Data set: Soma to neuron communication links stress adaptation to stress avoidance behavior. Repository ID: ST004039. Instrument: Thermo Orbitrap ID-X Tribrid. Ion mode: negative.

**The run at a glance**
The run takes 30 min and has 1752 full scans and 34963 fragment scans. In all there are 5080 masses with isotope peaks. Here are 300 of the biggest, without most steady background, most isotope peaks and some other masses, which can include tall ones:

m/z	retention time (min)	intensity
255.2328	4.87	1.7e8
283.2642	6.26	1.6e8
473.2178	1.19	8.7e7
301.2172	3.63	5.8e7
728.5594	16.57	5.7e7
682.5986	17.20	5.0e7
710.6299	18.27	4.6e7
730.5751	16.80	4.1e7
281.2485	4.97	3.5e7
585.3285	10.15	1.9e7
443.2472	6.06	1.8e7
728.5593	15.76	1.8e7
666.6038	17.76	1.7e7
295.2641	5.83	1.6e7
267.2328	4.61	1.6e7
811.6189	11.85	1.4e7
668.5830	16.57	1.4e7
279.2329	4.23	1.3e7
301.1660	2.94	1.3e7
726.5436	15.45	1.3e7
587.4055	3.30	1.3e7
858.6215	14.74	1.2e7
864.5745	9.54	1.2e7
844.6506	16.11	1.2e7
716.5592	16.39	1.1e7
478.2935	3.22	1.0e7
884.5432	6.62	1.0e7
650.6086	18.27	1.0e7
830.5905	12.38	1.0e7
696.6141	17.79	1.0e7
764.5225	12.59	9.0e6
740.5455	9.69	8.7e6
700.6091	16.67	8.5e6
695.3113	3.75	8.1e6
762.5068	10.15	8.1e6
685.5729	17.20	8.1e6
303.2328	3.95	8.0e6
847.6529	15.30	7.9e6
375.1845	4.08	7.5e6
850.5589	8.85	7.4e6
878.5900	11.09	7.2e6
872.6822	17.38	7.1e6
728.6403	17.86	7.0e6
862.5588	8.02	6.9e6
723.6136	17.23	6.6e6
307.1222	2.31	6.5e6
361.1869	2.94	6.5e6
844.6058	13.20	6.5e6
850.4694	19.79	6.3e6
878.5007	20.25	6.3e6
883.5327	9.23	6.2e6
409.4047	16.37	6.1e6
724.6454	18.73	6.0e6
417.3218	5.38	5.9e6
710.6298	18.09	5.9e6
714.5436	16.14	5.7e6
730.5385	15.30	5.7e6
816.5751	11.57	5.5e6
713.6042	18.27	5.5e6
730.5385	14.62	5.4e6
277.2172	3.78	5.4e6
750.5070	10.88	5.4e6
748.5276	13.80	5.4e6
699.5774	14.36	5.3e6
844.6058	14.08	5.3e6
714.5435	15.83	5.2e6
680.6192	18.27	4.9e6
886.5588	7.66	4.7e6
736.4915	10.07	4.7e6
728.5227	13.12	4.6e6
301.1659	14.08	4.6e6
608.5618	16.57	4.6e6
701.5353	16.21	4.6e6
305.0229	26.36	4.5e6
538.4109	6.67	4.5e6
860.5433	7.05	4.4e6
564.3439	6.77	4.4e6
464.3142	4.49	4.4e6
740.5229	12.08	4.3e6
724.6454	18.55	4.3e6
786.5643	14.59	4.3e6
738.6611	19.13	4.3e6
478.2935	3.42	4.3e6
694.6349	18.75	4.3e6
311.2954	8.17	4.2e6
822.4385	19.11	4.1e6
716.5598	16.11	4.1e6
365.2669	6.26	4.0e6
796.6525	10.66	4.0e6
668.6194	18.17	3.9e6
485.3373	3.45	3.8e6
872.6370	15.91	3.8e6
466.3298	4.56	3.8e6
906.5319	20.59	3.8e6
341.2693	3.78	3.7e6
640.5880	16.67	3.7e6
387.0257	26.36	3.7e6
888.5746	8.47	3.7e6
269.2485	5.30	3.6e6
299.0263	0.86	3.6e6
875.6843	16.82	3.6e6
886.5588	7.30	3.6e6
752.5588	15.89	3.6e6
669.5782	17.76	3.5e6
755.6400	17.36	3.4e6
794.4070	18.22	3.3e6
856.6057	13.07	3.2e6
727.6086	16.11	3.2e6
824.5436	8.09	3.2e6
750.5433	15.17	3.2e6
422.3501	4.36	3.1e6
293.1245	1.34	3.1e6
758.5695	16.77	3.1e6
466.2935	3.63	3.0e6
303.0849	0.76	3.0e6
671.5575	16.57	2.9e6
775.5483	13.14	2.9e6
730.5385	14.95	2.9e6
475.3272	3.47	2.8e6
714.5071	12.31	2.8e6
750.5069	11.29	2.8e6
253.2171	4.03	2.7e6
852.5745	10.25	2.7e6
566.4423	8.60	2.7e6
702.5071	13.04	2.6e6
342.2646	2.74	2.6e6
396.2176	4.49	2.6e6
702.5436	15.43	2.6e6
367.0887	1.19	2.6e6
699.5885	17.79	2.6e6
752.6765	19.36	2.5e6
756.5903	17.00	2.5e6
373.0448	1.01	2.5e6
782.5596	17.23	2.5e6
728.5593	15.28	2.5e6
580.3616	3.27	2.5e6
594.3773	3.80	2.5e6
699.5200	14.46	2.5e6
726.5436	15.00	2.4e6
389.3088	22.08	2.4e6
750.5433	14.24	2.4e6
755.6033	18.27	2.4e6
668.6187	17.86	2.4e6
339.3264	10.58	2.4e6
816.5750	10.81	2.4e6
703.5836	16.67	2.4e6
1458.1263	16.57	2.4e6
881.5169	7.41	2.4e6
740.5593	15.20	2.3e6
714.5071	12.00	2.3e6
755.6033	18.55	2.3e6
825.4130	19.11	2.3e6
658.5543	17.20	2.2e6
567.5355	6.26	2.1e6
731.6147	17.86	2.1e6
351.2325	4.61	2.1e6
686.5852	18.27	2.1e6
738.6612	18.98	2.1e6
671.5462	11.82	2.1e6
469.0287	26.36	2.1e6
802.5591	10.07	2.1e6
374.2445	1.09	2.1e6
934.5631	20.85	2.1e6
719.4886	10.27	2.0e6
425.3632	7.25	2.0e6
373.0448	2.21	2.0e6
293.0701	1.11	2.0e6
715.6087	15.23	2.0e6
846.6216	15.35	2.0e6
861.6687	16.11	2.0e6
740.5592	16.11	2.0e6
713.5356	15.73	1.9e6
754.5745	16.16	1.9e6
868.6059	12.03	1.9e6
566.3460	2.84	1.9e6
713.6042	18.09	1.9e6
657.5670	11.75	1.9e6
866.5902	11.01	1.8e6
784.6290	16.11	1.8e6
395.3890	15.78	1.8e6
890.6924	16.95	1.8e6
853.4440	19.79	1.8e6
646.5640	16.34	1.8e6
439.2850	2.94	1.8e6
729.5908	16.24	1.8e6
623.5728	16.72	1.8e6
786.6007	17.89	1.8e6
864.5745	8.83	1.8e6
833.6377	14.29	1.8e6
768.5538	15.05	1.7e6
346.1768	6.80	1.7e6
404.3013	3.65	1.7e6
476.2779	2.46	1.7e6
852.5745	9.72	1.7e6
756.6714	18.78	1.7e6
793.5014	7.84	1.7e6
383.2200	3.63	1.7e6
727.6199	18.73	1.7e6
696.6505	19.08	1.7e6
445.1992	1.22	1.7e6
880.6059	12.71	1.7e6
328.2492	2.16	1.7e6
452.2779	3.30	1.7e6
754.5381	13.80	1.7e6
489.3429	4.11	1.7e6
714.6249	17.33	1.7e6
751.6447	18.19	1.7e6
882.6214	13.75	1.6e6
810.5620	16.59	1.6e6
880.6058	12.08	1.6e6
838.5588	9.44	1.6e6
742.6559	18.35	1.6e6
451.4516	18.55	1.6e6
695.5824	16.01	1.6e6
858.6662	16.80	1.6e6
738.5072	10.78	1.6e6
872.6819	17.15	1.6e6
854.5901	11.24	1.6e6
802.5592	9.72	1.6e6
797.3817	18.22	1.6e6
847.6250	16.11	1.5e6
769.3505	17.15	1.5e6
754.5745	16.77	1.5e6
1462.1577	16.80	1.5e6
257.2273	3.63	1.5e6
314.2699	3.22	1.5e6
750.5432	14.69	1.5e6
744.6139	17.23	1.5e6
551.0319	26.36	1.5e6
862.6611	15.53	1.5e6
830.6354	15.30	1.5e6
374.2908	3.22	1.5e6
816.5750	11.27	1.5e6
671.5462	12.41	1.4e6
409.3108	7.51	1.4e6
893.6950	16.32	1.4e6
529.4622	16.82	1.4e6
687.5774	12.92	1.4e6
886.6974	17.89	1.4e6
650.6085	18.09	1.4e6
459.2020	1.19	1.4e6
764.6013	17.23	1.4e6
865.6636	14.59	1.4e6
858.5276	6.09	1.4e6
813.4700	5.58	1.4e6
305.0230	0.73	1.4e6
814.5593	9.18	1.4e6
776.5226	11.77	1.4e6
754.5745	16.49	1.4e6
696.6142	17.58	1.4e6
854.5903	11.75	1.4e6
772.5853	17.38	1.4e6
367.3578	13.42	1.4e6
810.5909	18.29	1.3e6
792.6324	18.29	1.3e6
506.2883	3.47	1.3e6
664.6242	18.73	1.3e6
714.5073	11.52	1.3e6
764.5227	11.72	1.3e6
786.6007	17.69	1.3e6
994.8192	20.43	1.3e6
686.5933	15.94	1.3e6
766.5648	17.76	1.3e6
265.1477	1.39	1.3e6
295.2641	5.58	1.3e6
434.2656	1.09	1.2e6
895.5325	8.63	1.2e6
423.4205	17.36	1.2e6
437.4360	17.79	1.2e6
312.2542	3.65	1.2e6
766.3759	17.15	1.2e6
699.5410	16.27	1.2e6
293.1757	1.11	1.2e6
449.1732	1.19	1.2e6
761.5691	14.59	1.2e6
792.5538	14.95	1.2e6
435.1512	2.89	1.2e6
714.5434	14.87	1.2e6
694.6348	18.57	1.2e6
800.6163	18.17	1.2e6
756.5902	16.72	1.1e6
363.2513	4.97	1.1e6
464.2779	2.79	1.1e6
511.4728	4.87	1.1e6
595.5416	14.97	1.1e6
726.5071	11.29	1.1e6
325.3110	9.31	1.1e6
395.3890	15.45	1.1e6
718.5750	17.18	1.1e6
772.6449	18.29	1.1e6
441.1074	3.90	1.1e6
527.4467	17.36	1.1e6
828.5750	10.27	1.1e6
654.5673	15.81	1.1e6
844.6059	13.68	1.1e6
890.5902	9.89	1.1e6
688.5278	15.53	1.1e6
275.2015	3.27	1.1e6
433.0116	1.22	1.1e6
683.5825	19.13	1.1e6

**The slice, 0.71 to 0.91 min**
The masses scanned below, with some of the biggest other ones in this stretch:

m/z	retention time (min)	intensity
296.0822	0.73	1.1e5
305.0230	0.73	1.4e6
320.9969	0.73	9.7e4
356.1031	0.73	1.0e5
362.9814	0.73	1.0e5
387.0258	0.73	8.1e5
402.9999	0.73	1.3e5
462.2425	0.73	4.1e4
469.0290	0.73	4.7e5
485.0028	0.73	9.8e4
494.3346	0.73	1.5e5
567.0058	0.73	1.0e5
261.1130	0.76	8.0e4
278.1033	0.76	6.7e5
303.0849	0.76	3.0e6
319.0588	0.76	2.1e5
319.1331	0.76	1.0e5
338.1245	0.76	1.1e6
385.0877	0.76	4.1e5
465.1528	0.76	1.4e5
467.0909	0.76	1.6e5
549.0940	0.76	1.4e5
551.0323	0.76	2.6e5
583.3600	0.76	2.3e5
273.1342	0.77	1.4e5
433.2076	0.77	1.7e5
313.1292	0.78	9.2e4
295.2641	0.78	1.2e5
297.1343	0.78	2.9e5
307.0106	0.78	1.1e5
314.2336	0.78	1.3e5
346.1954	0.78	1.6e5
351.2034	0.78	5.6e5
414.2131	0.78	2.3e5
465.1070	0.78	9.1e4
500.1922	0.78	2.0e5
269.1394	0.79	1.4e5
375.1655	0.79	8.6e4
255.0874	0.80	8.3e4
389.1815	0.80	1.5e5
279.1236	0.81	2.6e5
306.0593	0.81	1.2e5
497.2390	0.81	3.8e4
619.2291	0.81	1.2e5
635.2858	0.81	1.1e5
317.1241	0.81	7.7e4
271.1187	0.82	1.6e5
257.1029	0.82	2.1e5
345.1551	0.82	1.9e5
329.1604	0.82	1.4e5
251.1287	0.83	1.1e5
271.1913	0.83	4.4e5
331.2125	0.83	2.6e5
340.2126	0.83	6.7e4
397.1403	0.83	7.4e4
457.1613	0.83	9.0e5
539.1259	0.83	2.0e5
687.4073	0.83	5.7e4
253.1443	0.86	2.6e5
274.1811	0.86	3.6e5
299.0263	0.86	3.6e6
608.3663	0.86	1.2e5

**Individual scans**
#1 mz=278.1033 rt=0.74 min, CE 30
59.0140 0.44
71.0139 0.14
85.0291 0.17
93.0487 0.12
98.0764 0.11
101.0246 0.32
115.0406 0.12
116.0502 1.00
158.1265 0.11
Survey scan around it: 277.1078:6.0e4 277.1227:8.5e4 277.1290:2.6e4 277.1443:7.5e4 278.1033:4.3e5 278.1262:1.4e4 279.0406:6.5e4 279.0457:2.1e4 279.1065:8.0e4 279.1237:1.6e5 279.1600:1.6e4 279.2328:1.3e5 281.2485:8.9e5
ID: Tentative composition C14H16NO5-. (p = 0.69).
Peak formulas, by exact mass: 59.0140 C2H3O2-; 71.0139 C3H3O2-; 85.0291 C4H5O2- loss of C10H11NO3; 101.0246 C4H5O3- loss of C10H11NO2; 115.0406 C5H7O3- loss of C9H9NO2; 116.0502 C8H6N- loss of C6H10O5

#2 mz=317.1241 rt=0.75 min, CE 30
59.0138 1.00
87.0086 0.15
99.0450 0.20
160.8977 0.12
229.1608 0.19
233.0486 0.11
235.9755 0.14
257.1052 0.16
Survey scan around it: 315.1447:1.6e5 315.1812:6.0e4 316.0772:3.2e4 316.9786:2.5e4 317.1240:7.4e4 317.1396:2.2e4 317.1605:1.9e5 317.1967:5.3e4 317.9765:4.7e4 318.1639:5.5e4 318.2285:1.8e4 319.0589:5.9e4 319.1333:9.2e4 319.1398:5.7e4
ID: Ion formula C14H21O8-; adduct and structure open. A better scan would help confirm this. (p = 0.93) The spectrum may be mixed.
Peak formulas, by exact mass: 59.0138 C2H3O2-; 87.0086 C3H3O3-; 99.0450 C5H7O2-

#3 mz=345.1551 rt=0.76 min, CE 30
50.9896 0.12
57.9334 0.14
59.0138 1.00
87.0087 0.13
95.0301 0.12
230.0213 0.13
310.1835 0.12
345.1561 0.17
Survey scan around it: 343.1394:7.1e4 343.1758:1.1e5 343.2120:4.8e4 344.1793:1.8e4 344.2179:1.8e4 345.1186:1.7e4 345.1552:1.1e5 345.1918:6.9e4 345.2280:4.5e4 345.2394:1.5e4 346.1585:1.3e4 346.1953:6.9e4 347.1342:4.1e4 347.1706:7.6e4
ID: Ion formula C16H25O8-; adduct and structure open. A better scan would help confirm this. (p = 0.96) The spectrum may be mixed.
Peak formulas, by exact mass: 59.0138 C2H3O2-; 87.0087 C3H3O3-; 345.1561 C16H25O8- (precursor)

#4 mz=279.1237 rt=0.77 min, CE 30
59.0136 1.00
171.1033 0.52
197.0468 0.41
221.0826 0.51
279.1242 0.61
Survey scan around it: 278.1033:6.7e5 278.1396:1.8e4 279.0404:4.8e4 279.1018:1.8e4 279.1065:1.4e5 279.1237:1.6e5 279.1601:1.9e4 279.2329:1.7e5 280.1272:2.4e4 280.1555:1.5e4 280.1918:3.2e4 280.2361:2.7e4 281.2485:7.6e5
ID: Tentative composition C15H19O5-. (p = 0.53) The spectrum may be mixed.
Peak formulas, by exact mass: 59.0136 C2H3O2-; 171.1033 C9H15O3- loss of C6H4O2; 221.0826 C12H13O4- loss of C3H6O; 279.1242 C15H19O5- (precursor)

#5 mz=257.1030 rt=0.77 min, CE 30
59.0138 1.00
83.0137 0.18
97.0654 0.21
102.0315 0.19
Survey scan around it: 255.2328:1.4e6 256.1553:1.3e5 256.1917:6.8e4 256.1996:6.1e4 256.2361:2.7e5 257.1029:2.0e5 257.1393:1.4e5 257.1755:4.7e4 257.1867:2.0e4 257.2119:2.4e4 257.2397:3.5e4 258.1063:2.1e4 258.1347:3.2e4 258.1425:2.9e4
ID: C12H17O6-; most likely C12H18O6 as [M-H]-. No structure assigned. (p = 0.81) The spectrum may be mixed.
Peak formulas, by exact mass: 59.0138 C2H3O2- loss of C10H14O4; 83.0137 C4H3O2- loss of C8H14O4; 97.0654 C6H9O- loss of C6H8O5

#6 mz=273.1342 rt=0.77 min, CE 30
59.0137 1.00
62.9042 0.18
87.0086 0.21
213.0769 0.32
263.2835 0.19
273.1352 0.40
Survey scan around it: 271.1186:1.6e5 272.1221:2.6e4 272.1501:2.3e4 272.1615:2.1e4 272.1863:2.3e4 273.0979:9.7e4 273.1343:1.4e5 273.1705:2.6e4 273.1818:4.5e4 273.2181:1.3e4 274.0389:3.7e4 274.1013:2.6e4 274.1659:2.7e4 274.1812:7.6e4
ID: Tentative composition C13H21O6-. (p = 0.90) The spectrum may be mixed.
Peak formulas, by exact mass: 59.0137 C2H3O2-; 87.0086 C3H3O3- loss of C10H18O3; 213.0769 C10H13O5- loss of C3H8O; 273.1352 C13H21O6- (precursor)

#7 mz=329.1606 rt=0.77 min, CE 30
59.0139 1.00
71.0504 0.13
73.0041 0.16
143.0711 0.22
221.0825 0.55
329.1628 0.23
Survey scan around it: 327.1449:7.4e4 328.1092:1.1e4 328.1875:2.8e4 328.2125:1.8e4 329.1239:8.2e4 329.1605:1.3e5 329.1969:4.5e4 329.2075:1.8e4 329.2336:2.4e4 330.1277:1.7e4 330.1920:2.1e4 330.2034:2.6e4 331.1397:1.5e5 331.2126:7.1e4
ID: Tentative composition C16H25O7-. A better scan would help confirm this. (p = 0.82) The spectrum may be mixed.
Peak formulas, by exact mass: 59.0139 C2H3O2-; 71.0504 C4H7O-; 143.0711 C7H11O3- loss of C9H14O4; 329.1628 C16H25O7- (precursor)

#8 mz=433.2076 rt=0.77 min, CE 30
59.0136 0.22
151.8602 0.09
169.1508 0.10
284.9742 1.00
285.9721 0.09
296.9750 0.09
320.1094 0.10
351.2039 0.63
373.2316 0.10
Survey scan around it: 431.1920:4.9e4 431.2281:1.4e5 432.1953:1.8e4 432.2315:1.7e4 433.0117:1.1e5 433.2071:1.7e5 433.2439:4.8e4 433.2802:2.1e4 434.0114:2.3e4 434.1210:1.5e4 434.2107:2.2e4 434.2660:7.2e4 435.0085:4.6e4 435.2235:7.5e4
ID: Tentative composition C20H33O10-. A better scan would help confirm this. The spectrum may be mixed.

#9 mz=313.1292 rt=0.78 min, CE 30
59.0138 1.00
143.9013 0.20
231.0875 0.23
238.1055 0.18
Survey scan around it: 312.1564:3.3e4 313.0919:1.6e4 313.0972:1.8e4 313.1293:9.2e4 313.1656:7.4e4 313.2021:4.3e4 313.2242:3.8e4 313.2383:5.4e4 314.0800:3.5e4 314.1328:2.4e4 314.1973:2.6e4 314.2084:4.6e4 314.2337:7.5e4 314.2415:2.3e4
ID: Tentative composition C15H21O7-. (p = 0.64) The spectrum may be mixed.
Peak formulas, by exact mass: 59.0138 C2H3O2-; 231.0875 C10H15O6- loss of C5H6O

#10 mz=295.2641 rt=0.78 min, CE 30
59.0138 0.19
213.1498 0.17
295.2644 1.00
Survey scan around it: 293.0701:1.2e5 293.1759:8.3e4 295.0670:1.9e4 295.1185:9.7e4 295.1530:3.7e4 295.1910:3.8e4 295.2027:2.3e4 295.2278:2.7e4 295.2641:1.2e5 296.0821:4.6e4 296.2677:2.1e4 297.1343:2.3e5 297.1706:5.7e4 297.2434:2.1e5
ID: Tentative composition C19H35O2-. A better scan would help confirm this. (p = 0.88) The spectrum may be mixed.
Peak formulas, by exact mass: 59.0138 C2H3O2-; 295.2644 C19H35O2- (precursor)
Candidates for C19H36O2 [M-H]-, with the chance of each: [(E)-heptadec-8-enyl] acetate, CCCCCCCCC=CCCCCCCCOC(C)=O 4%; 11Z-Heptadecenyl acetate, CCCCCC=CCCCCCCCCCCOC(C)=O 4%; [(E)-heptadec-12-enyl] acetate, CCCCC=CCCCCCCCCCCCOC(C)=O 4%; other 88%

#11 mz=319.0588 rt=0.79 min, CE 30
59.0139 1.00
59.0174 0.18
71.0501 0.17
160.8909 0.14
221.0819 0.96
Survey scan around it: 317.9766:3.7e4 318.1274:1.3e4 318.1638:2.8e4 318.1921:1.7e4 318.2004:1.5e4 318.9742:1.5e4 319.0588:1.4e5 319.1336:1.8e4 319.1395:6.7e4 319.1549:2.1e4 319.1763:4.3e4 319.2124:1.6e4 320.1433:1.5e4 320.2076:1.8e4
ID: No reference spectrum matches. Formula candidates: C12H16O8P- 0.39. Precursor loses H3PO4 to 221.0819. The spectrum may be mixed.

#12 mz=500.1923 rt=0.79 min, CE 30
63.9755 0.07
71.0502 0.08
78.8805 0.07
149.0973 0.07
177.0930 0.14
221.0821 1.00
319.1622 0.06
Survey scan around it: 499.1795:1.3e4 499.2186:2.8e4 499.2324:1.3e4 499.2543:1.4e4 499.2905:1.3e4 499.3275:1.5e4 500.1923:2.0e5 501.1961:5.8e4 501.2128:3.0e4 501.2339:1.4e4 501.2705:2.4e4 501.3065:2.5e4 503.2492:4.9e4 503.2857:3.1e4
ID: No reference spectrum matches. No confident formula.

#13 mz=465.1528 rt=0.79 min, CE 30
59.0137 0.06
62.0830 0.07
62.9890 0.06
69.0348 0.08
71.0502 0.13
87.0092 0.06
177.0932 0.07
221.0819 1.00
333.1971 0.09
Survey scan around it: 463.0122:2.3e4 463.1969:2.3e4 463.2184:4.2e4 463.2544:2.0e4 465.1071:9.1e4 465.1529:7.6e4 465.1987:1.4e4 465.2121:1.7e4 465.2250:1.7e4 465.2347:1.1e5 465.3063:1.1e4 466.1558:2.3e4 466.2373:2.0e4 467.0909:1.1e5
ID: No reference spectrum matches. No confident formula. The spectrum may be mixed.

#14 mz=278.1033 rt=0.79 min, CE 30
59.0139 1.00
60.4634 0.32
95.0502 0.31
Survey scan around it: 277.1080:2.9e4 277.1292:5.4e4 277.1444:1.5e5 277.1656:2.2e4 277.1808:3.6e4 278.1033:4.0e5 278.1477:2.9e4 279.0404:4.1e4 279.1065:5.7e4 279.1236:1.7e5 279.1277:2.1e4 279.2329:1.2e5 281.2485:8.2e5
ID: [M-H]- of C14H17NO5; best candidate, uncertain: iglu#1, OCC1OC(n2ccc3ccccc32)C(O)C(O)C1O. Another ion of the same compound would help confirm this. (p = 0.51).
Peak formulas, by exact mass: 59.0139 C2H3O2-; 95.0502 C6H7O- loss of C8H9NO4

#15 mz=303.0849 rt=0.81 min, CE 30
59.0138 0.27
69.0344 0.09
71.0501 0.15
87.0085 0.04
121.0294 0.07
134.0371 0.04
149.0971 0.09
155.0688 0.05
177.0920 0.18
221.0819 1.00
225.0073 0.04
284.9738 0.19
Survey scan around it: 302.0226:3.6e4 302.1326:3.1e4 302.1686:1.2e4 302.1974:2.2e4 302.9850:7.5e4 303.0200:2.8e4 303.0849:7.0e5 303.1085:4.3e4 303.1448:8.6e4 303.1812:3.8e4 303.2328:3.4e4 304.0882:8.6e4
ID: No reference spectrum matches. No confident formula.

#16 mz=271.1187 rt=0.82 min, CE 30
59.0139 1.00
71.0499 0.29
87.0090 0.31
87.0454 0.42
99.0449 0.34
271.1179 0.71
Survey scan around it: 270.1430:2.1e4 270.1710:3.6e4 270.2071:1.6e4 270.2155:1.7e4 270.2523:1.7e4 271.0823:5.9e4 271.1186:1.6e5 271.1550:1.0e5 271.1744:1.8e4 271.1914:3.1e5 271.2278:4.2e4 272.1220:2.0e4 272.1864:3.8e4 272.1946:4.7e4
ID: Ion formula C13H19O6-; adduct and structure open. (p = 0.98).
Peak formulas, by exact mass: 59.0139 C2H3O2-; 71.0499 C4H7O-; 87.0090 C3H3O3- loss of C10H16O3; 87.0454 C4H7O2- loss of C9H12O4; 99.0449 C5H7O2- loss of C8H12O4; 271.1179 C13H19O6- (precursor)

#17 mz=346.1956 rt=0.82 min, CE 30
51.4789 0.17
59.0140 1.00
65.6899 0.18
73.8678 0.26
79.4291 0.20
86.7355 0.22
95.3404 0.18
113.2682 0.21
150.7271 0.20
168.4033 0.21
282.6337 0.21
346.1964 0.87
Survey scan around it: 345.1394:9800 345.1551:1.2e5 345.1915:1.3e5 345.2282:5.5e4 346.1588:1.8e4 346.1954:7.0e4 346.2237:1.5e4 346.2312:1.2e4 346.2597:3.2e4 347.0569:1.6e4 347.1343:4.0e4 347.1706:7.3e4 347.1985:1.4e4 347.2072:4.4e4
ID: Tentative composition C17H29O7-. What was isolated is the M+1 isotope of that ion. The spectrum may be mixed.

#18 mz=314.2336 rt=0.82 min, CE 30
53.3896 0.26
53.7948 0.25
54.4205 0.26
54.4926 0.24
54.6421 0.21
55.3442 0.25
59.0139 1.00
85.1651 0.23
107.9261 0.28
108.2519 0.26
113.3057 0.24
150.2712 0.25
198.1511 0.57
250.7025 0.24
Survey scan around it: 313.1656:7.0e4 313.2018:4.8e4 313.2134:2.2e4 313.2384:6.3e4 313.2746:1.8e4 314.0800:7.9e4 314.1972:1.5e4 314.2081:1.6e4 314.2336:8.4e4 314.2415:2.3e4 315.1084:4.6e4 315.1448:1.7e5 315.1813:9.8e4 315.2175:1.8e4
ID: Tentative composition C17H32NO4-. Much of the strong signal is not assigned to this ion. The spectrum may be mixed.

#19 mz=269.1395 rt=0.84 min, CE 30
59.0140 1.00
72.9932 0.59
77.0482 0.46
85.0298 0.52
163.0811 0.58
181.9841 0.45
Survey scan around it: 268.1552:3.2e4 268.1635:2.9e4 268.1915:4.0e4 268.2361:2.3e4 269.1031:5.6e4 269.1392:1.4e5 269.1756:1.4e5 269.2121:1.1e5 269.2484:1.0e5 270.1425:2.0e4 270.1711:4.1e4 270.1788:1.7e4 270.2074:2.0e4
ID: Ion formula C14H21O5-; adduct and structure open. A better scan would help confirm this. (p = 0.95) The spectrum may be mixed.
Peak formulas, by exact mass: 59.0140 C2H3O2-; 72.9932 C2HO3- loss of C12H20O2; 85.0298 C4H5O2- loss of C10H16O3

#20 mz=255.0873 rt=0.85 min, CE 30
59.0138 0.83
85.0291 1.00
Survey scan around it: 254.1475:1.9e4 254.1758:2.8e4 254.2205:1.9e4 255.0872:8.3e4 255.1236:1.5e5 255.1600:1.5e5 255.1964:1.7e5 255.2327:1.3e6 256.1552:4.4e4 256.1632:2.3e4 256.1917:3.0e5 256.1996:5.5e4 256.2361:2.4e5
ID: Tentative composition C12H15O6-. A better scan would help confirm this. (p = 0.74) The spectrum may be mixed.
Peak formulas, by exact mass: 59.0138 C2H3O2- loss of C10H12O4; 85.0291 C4H5O2- loss of C8H10O4

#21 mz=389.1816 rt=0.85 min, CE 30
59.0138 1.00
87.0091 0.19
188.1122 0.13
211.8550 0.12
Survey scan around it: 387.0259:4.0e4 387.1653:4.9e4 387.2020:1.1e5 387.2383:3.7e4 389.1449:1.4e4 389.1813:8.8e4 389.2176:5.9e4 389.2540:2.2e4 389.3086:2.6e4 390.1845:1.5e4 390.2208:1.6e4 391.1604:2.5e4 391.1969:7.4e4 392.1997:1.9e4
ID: Tentative composition C18H29O9-. (p = 0.64) The spectrum may be mixed.
Peak formulas, by exact mass: 59.0138 C2H3O2-; 87.0091 C3H3O3-

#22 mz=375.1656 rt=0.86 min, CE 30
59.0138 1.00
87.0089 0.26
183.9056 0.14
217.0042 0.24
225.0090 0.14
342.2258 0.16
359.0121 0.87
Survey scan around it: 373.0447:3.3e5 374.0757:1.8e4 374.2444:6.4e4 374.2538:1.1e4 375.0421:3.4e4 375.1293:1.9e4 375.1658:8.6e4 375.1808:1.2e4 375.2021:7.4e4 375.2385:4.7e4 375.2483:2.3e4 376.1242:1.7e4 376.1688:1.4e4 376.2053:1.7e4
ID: Tentative composition C17H27O9-. Much of the strong signal is not assigned to this ion. The spectrum may be mixed.

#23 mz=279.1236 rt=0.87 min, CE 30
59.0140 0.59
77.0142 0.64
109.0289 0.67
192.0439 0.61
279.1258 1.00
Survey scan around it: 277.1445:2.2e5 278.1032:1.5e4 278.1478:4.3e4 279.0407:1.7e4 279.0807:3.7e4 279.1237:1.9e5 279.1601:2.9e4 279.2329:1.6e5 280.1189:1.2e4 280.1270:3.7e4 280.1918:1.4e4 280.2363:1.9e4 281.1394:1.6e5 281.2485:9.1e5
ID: Tentative composition C15H19O5-. (p = 0.80) The spectrum may be mixed.
Peak formulas, by exact mass: 59.0140 C2H3O2-; 109.0289 C6H5O2- loss of C9H14O3; 279.1258 C15H19O5- (precursor)

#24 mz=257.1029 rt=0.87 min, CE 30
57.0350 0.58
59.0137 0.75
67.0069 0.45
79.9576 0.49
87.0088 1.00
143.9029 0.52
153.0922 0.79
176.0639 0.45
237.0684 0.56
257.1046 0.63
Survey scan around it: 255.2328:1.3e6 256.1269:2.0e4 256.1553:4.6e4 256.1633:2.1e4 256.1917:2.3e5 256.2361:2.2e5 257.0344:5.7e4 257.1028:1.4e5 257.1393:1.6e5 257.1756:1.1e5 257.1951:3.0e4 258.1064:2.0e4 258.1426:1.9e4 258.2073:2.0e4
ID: Ion formula C12H17O6-; adduct and structure open. (p = 0.99).
Peak formulas, by exact mass: 57.0350 C3H5O-; 59.0137 C2H3O2- loss of C10H14O4; 87.0088 C3H3O3- loss of C9H14O3; 153.0922 C9H13O2- loss of C3H4O4; 257.1046 C12H17O6- (precursor)

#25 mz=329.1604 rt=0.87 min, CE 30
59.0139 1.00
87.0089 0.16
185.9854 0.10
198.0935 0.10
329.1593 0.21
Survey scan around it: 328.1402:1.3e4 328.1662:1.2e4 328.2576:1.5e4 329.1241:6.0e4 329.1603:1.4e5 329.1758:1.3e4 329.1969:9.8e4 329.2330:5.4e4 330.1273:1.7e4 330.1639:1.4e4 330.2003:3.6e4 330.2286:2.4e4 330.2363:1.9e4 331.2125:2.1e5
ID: Tentative composition C16H25O7-. A better scan would help confirm this. (p = 0.81) The spectrum may be mixed.
Peak formulas, by exact mass: 59.0139 C2H3O2-; 87.0089 C3H3O3-; 329.1593 C16H25O7- (precursor)

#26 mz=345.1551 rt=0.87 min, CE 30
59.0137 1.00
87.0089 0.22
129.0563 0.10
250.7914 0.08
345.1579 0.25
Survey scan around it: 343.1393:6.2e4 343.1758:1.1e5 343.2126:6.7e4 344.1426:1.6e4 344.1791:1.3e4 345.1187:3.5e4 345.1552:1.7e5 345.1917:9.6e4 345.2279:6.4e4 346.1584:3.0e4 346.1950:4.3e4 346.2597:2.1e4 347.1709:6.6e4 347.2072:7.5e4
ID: Ion formula C16H25O8-; adduct and structure open. (p = 0.97).
Peak formulas, by exact mass: 59.0137 C2H3O2-; 87.0089 C3H3O3-; 129.0563 C6H9O3-; 345.1579 C16H25O8- (precursor)

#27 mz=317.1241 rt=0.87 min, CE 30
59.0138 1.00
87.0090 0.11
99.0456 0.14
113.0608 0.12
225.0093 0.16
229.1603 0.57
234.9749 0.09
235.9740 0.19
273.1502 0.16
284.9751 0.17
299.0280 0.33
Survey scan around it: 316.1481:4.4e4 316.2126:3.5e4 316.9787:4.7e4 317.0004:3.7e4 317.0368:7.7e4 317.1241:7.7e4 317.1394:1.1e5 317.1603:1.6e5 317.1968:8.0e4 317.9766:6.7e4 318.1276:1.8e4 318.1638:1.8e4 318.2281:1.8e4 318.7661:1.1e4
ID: Tentative composition C14H21O8-. A better scan would help confirm this. Much of the strong signal is not assigned to this ion. The spectrum may be mixed.

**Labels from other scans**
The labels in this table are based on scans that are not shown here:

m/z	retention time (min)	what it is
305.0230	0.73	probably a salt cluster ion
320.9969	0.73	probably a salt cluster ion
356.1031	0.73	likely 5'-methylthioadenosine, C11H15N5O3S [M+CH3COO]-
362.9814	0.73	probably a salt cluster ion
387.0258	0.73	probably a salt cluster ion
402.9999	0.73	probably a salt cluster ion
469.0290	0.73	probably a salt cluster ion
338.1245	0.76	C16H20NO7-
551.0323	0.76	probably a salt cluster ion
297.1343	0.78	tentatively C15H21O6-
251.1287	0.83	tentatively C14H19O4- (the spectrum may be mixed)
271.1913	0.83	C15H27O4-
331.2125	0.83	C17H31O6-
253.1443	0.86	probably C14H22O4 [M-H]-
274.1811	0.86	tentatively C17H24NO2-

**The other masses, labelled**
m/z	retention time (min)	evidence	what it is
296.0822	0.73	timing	probably [M-H]- of the molecule that gives 356.1031 (likely 5'-methylthioadenosine)
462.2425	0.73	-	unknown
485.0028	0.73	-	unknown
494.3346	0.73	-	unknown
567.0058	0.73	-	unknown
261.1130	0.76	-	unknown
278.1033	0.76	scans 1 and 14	tentatively iglu#1, C14H17NO5 [M-H]-
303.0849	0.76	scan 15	unknown
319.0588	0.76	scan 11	unknown
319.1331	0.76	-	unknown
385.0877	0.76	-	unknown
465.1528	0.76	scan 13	unknown
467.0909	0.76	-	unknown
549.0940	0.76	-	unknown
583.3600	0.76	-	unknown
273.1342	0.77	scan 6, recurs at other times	tentatively C13H21O6- (the spectrum may be mixed) (perhaps background, or a peak's tail)
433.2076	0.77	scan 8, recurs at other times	tentatively C20H33O10- (the spectrum may be mixed) (perhaps background, or a peak's tail)
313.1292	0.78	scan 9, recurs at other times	tentatively C15H21O7- (the spectrum may be mixed) (perhaps background, or a peak's tail)
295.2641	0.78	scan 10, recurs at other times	tentatively C19H35O2- (the spectrum may be mixed) (perhaps background, or a peak's tail)
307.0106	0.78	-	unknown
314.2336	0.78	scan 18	tentatively C17H32NO4- (the spectrum may be mixed)
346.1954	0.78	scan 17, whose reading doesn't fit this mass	unknown
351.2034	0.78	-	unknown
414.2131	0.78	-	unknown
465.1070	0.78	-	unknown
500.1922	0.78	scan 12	unknown
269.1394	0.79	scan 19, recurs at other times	probably C14H21O5- (the spectrum may be mixed) (perhaps background, or a peak's tail)
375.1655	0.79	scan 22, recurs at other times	tentatively C17H27O9- (the spectrum may be mixed) (perhaps background, or a peak's tail)
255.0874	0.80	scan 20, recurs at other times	tentatively C12H15O6- (the spectrum may be mixed) (perhaps background, or a peak's tail)
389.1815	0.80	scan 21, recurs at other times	tentatively C18H29O9- (the spectrum may be mixed) (perhaps background, or a peak's tail)
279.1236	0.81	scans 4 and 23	tentatively C15H19O5- (the spectrum may be mixed)
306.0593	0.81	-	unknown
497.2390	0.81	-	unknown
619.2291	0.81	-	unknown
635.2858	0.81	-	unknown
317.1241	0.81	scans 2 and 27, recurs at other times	probably C14H21O8- (the spectrum may be mixed) (perhaps background, or a peak's tail)
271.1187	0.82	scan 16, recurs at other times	C13H19O6- (perhaps background, or a peak's tail)
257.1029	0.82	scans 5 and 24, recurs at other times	probably C12H18O6 [M-H]- (the spectrum may be mixed) (perhaps background, or a peak's tail)
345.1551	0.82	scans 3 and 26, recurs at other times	probably C16H25O8- (the spectrum may be mixed) (perhaps background, or a peak's tail)
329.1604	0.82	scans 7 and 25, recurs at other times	tentatively C16H25O7- (the spectrum may be mixed) (perhaps background, or a peak's tail)
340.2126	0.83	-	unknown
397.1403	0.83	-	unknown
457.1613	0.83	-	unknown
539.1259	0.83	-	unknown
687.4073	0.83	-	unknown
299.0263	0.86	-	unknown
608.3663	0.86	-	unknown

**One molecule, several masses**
- At 0.73 min, 2 masses probably come from one molecule, likely 5'-methylthioadenosine (C11H15N5O3S): 356.1031 [M+CH3COO]- and 296.0822 [M-H]-.